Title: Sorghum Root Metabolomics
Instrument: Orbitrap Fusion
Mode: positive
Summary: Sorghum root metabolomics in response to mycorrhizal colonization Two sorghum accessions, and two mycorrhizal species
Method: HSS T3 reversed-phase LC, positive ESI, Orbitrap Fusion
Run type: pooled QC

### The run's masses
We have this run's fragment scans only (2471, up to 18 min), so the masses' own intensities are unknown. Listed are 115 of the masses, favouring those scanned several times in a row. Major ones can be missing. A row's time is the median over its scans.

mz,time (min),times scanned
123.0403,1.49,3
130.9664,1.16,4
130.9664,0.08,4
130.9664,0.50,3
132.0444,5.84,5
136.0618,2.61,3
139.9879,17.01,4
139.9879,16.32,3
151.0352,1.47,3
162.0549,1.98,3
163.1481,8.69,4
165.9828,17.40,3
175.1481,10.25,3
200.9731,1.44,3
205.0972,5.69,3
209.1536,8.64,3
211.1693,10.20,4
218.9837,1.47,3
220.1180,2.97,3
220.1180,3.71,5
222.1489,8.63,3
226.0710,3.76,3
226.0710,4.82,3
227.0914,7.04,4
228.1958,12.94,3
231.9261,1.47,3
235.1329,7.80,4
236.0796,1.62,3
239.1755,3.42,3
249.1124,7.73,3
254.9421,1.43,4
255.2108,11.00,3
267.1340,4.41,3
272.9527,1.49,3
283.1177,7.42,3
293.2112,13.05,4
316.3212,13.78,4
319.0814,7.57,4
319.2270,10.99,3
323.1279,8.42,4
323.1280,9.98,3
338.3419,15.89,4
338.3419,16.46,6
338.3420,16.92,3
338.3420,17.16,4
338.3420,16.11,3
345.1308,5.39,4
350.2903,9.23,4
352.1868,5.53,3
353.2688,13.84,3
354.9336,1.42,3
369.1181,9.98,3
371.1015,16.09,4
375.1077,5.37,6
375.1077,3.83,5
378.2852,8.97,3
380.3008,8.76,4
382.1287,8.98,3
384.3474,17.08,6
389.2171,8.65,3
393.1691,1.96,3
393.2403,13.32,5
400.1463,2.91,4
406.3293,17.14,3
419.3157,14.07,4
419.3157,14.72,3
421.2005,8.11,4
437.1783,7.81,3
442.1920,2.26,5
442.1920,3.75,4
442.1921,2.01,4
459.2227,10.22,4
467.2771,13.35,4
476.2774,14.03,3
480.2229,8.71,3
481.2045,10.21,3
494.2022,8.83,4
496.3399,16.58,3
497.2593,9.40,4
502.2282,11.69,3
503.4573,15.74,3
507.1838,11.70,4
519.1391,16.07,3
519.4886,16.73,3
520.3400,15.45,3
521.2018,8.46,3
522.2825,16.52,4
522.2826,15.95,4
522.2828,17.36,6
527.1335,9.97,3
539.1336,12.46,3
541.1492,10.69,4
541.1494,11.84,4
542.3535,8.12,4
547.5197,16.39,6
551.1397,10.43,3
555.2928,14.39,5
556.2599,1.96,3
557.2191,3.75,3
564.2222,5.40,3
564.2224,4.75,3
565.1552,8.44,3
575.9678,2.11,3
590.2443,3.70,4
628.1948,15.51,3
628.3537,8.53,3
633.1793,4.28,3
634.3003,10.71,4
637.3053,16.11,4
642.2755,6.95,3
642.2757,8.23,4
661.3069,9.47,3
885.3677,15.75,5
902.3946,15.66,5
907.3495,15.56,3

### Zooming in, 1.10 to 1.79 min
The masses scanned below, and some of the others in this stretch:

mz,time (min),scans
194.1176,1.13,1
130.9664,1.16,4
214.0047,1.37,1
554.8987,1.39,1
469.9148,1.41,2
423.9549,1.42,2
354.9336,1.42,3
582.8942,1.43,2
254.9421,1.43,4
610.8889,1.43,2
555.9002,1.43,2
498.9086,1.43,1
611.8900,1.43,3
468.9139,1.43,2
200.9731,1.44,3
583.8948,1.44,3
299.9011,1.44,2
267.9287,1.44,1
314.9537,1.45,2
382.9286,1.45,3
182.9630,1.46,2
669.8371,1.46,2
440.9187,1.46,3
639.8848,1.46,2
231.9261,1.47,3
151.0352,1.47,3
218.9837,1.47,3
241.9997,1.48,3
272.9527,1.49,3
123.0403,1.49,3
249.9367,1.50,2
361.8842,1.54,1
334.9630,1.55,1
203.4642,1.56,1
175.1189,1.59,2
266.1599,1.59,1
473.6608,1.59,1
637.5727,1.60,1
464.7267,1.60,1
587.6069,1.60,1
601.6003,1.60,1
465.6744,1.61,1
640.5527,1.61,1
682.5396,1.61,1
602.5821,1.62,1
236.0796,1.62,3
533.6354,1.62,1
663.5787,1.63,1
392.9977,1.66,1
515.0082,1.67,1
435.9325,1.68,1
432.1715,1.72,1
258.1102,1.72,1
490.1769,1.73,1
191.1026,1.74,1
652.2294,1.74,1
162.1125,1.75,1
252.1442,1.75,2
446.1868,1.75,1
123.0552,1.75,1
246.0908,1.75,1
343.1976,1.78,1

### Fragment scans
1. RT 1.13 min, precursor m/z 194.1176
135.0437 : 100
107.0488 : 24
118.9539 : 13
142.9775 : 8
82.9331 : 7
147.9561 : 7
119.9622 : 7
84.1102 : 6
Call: Ion formula C11H16NO2+; adduct and structure open. Confidence 0.98.
Fragment ions:
135.0437 C8H7O2+
107.0488 C7H7O+

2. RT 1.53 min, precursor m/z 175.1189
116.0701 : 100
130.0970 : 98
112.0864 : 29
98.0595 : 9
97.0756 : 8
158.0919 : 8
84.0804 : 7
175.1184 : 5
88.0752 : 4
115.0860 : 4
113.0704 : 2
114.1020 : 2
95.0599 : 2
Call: Best structure, with high confidence: Arginine, NC(N)=NCCCC(N)C(=O)O (C6H14N4O2, [M+H]+). Confidence 0.91.
Ranked candidates for C6H14N4O2 [M+H]+:
Arginine, NC(N)=NCCCC(N)C(=O)O (91%)
not listed (9%)
Fragment ions:
175.1184 C6H15N4O2+ precursor
158.0919 C6H12N3O2+
130.0970 C5H12N3O+
116.0701 C5H10NO2+
112.0864 C5H10N3+
98.0595 C5H8NO+
97.0756 C5H9N2+
88.0752 C4H10NO+
84.0804 C5H10N+

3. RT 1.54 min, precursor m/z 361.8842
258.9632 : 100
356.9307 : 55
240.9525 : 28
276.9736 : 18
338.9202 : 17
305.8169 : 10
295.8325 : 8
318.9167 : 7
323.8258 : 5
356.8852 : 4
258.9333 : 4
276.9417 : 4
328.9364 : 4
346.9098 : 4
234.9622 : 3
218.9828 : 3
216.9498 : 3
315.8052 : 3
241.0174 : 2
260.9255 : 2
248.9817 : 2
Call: Reads as inorganic or metal-containing ion. Confidence 0.80.

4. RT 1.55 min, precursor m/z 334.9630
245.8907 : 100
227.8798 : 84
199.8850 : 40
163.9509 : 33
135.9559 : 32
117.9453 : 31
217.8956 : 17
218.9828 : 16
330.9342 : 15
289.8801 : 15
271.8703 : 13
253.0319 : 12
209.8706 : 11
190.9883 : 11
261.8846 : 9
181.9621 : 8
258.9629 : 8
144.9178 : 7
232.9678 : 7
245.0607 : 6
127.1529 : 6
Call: Reads as inorganic or metal-containing ion. Confidence 0.65.

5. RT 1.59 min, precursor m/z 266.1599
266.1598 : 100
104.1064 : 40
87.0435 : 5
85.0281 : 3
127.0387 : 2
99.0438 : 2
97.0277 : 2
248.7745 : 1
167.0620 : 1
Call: Ion formula C11H24NO6+; adduct and structure open. Confidence 1.00.
Fragment ions:
266.1598 C11H24NO6+ precursor
127.0387 C6H7O3+
104.1064 C5H14NO+
99.0438 C5H7O2+
87.0435 C4H7O2+
85.0281 C4H5O2+

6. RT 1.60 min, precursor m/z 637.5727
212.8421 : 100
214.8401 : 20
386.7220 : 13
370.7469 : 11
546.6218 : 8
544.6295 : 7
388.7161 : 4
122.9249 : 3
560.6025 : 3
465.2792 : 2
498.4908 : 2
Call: Reads as inorganic or metal-containing ion. Confidence 0.65.

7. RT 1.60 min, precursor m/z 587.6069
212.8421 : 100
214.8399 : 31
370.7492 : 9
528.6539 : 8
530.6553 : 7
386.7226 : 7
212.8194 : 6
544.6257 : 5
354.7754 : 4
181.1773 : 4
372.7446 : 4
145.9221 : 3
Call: Reads as inorganic or metal-containing ion. Confidence 0.65.

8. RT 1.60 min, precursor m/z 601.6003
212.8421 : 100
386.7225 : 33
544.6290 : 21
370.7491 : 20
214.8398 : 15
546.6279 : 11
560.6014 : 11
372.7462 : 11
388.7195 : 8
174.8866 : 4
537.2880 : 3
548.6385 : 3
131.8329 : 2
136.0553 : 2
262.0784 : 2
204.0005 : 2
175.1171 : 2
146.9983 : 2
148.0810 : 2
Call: Reads as inorganic or metal-containing ion. Confidence 0.65.

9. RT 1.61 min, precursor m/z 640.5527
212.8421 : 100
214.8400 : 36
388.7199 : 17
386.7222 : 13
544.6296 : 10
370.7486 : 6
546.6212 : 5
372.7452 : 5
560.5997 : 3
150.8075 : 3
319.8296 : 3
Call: Reads as inorganic or metal-containing ion. Confidence 0.80.

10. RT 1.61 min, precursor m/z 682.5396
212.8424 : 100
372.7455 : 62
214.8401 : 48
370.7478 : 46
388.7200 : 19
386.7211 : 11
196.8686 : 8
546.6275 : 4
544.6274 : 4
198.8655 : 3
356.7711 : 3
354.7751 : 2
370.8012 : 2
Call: Reads as inorganic or metal-containing ion. Confidence 0.65.

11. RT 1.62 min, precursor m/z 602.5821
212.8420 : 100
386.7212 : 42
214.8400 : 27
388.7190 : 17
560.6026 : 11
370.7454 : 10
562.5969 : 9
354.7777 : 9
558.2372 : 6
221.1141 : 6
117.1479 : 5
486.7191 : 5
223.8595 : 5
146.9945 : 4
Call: Reads as inorganic or metal-containing ion. Confidence 0.80.

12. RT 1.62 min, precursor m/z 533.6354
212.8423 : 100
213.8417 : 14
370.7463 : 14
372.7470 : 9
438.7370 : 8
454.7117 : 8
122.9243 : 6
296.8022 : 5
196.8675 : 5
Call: Reads as inorganic or metal-containing ion. Confidence 0.80.

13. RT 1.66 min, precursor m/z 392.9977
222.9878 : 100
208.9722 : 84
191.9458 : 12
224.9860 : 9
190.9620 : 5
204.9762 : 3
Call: Reads as inorganic or metal-containing ion. Confidence 0.80.

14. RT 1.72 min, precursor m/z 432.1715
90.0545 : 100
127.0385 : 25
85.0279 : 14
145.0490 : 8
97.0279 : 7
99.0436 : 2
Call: Best ion formula, uncertain: C15H30NO13+. Another ion of the same compound would help confirm this. Confidence 0.79.
Fragment ions:
145.0490 C6H9O4+
127.0385 C6H7O3+
97.0279 C5H5O2+
90.0545 C3H8NO2+
85.0279 C4H5O2+

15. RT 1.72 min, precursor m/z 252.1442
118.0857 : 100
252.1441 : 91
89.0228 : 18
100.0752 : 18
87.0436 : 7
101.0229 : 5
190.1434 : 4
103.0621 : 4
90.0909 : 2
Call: Best ion formula, uncertain: C10H22NO6+. Confidence 0.60.
Fragment ions:
252.1441 C10H22NO6+ precursor
190.1434 C9H20NO3+
118.0857 C5H12NO2+
101.0229 C4H5O3+
100.0752 C5H10NO+
89.0228 C3H5O3+
87.0436 C4H7O2+

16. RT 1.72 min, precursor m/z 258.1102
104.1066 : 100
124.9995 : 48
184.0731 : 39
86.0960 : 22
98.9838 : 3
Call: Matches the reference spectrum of Glycero-3-phosphocholine. Formula C8H20NO6P, ion [M+H]+, structure C[N+](C)(C)CCOP(=O)([O-])OCC(O)CO.
Fragment ions:
184.0731 C5H15NO4P+
124.9995 C2H6O4P+
104.1066 C5H14NO+
98.9838 H4O4P+
86.0960 C5H12N+

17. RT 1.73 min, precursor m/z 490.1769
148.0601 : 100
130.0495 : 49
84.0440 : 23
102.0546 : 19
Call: Reads as magnesium adduct ion (MgC17H30N4O11+). Confidence 0.56.

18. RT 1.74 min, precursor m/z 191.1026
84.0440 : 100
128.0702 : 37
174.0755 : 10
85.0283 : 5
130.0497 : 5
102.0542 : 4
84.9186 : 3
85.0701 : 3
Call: Likely formula C7H14N2O4 ([M+H]+, ion C7H15N2O4+). Confidence 0.97.
Ranked candidates for C7H14N2O4 [M+H]+:
n5-(2-hydroxyethyl)-l-glutamine, NC(CCC(=O)NCCO)C(=O)O (41%)
not listed (59%)
Fragment ions:
174.0755 C7H12NO4+
130.0497 C5H8NO3+
128.0702 C6H10NO2+
102.0542 C4H8NO2+
85.0283 C4H5O2+
84.0440 C4H6NO+

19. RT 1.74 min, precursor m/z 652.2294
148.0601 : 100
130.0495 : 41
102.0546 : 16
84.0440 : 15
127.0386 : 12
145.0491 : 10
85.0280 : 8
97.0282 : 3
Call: Best ion formula, uncertain: C23H42NO20+. Another ion of the same compound would help confirm this. Confidence 0.70.
Fragment ions:
148.0601 C5H10NO4+
145.0491 C6H9O4+
130.0495 C5H8NO3+
127.0386 C6H7O3+
102.0546 C4H8NO2+
85.0280 C4H5O2+
84.0440 C4H6NO+

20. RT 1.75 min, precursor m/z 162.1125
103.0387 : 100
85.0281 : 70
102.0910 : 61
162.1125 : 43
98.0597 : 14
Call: Ion formula C7H16NO3+; adduct and structure open. Confidence 1.00.
Fragment ions:
162.1125 C7H16NO3+ precursor
103.0387 C4H7O3+
102.0910 C5H12NO+
98.0597 C5H8NO+
85.0281 C4H5O2+

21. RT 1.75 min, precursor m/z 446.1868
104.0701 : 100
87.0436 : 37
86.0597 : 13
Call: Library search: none. Candidate ion formulas, none certain: C16H32NO13+, score 0.85; C29H24N3O2+, score 0.11. Low-mass fragments fit 104.0701 C4H10NO2+, 87.0436 C4H7O2+, 86.0597 C4H8NO+.

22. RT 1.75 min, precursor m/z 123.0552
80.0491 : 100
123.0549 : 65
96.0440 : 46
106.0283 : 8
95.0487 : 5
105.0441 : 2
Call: Likely Nicotinamide, NC(=O)c1cccnc1 (C6H6N2O, [M+H]+). Confidence 0.88. Class: Pyridines and derivatives.
Ranked candidates for C6H6N2O [M+H]+:
Nicotinamide, NC(=O)c1cccnc1 (88%)
not listed (12%)
Fragment ions:
123.0549 C6H7N2O+ precursor
106.0283 C6H4NO+
96.0440 C5H6NO+
80.0491 C5H6N+

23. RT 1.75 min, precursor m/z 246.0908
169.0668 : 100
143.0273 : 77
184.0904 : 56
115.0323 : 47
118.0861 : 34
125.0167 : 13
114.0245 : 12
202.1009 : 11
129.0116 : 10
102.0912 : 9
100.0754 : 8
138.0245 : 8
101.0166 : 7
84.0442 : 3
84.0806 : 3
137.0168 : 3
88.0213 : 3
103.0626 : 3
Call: Likely formula C9H15N3O3S ([M+H]+, ion C9H16N3O3S+). Confidence 0.84.
Ranked candidates for C9H15N3O3S [M+H]+:
C[N+](C)(C)C(C(=O)[O-])C(O)c1c[nH]c(=S)[nH]1 (53%)
not listed (47%)
Fragment ions:
202.1009 C8H16N3OS+
184.0904 C8H14N3S+
143.0273 C5H7N2OS+
129.0116 C4H5N2OS+
125.0167 C5H5N2S+
118.0861 C5H12NO2+
115.0323 C4H7N2S+
102.0912 C5H12NO+
101.0166 C3H5N2S+
100.0754 C5H10NO+

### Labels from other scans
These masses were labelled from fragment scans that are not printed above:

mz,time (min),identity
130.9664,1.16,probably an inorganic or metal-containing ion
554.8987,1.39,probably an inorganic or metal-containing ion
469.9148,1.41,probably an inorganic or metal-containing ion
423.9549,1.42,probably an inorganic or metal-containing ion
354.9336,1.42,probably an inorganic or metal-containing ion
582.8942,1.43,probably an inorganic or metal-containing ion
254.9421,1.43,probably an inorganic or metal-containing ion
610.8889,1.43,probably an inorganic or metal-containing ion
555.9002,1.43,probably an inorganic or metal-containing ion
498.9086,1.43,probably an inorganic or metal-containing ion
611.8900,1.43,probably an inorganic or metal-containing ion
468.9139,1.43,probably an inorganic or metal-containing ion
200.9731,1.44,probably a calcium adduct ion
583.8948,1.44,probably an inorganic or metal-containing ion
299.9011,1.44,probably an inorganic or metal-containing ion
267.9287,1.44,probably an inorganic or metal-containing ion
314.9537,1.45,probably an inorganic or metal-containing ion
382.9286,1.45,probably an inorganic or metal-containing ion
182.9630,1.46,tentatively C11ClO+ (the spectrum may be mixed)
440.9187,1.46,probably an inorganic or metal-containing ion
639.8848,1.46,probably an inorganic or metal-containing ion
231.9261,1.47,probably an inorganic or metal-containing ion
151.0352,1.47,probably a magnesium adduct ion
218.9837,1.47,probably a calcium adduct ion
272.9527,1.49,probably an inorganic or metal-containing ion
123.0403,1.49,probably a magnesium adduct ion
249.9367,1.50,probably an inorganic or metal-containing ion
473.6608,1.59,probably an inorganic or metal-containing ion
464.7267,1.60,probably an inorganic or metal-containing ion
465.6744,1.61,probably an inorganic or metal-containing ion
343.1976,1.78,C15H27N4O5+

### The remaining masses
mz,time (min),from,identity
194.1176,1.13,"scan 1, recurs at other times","C11H16NO2+ (perhaps background, or a peak's tail)"
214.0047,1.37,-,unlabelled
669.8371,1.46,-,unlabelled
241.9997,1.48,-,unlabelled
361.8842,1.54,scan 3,probably an inorganic or metal-containing ion
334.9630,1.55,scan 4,probably an inorganic or metal-containing ion
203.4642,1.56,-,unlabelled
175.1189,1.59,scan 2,"Arginine, C6H14N4O2 [M+H]+"
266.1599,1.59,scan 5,C11H24NO6+
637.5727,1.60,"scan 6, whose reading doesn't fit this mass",unlabelled
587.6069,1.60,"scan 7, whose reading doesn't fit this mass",unlabelled
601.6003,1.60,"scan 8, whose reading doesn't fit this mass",unlabelled
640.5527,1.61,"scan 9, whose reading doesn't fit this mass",unlabelled
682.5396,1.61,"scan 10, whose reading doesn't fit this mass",unlabelled
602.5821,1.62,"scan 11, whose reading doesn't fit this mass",unlabelled
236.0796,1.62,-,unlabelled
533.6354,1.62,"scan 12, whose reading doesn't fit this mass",unlabelled
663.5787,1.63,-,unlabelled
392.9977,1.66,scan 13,probably an inorganic or metal-containing ion
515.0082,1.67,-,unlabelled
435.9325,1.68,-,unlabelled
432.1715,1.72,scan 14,tentatively C15H30NO13+
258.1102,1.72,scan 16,"putatively Glycero-3-phosphocholine, C8H20NO6P [M+H]+"
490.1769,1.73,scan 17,probably a magnesium adduct ion
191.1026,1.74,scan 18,probably C7H14N2O4 [M+H]+
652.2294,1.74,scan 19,tentatively C23H42NO20+
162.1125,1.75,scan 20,C7H16NO3+
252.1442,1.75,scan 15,tentatively C10H22NO6+
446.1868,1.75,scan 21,unlabelled
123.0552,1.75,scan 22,"likely Nicotinamide, C6H6N2O [M+H]+"
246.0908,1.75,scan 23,probably C9H15N3O3S [M+H]+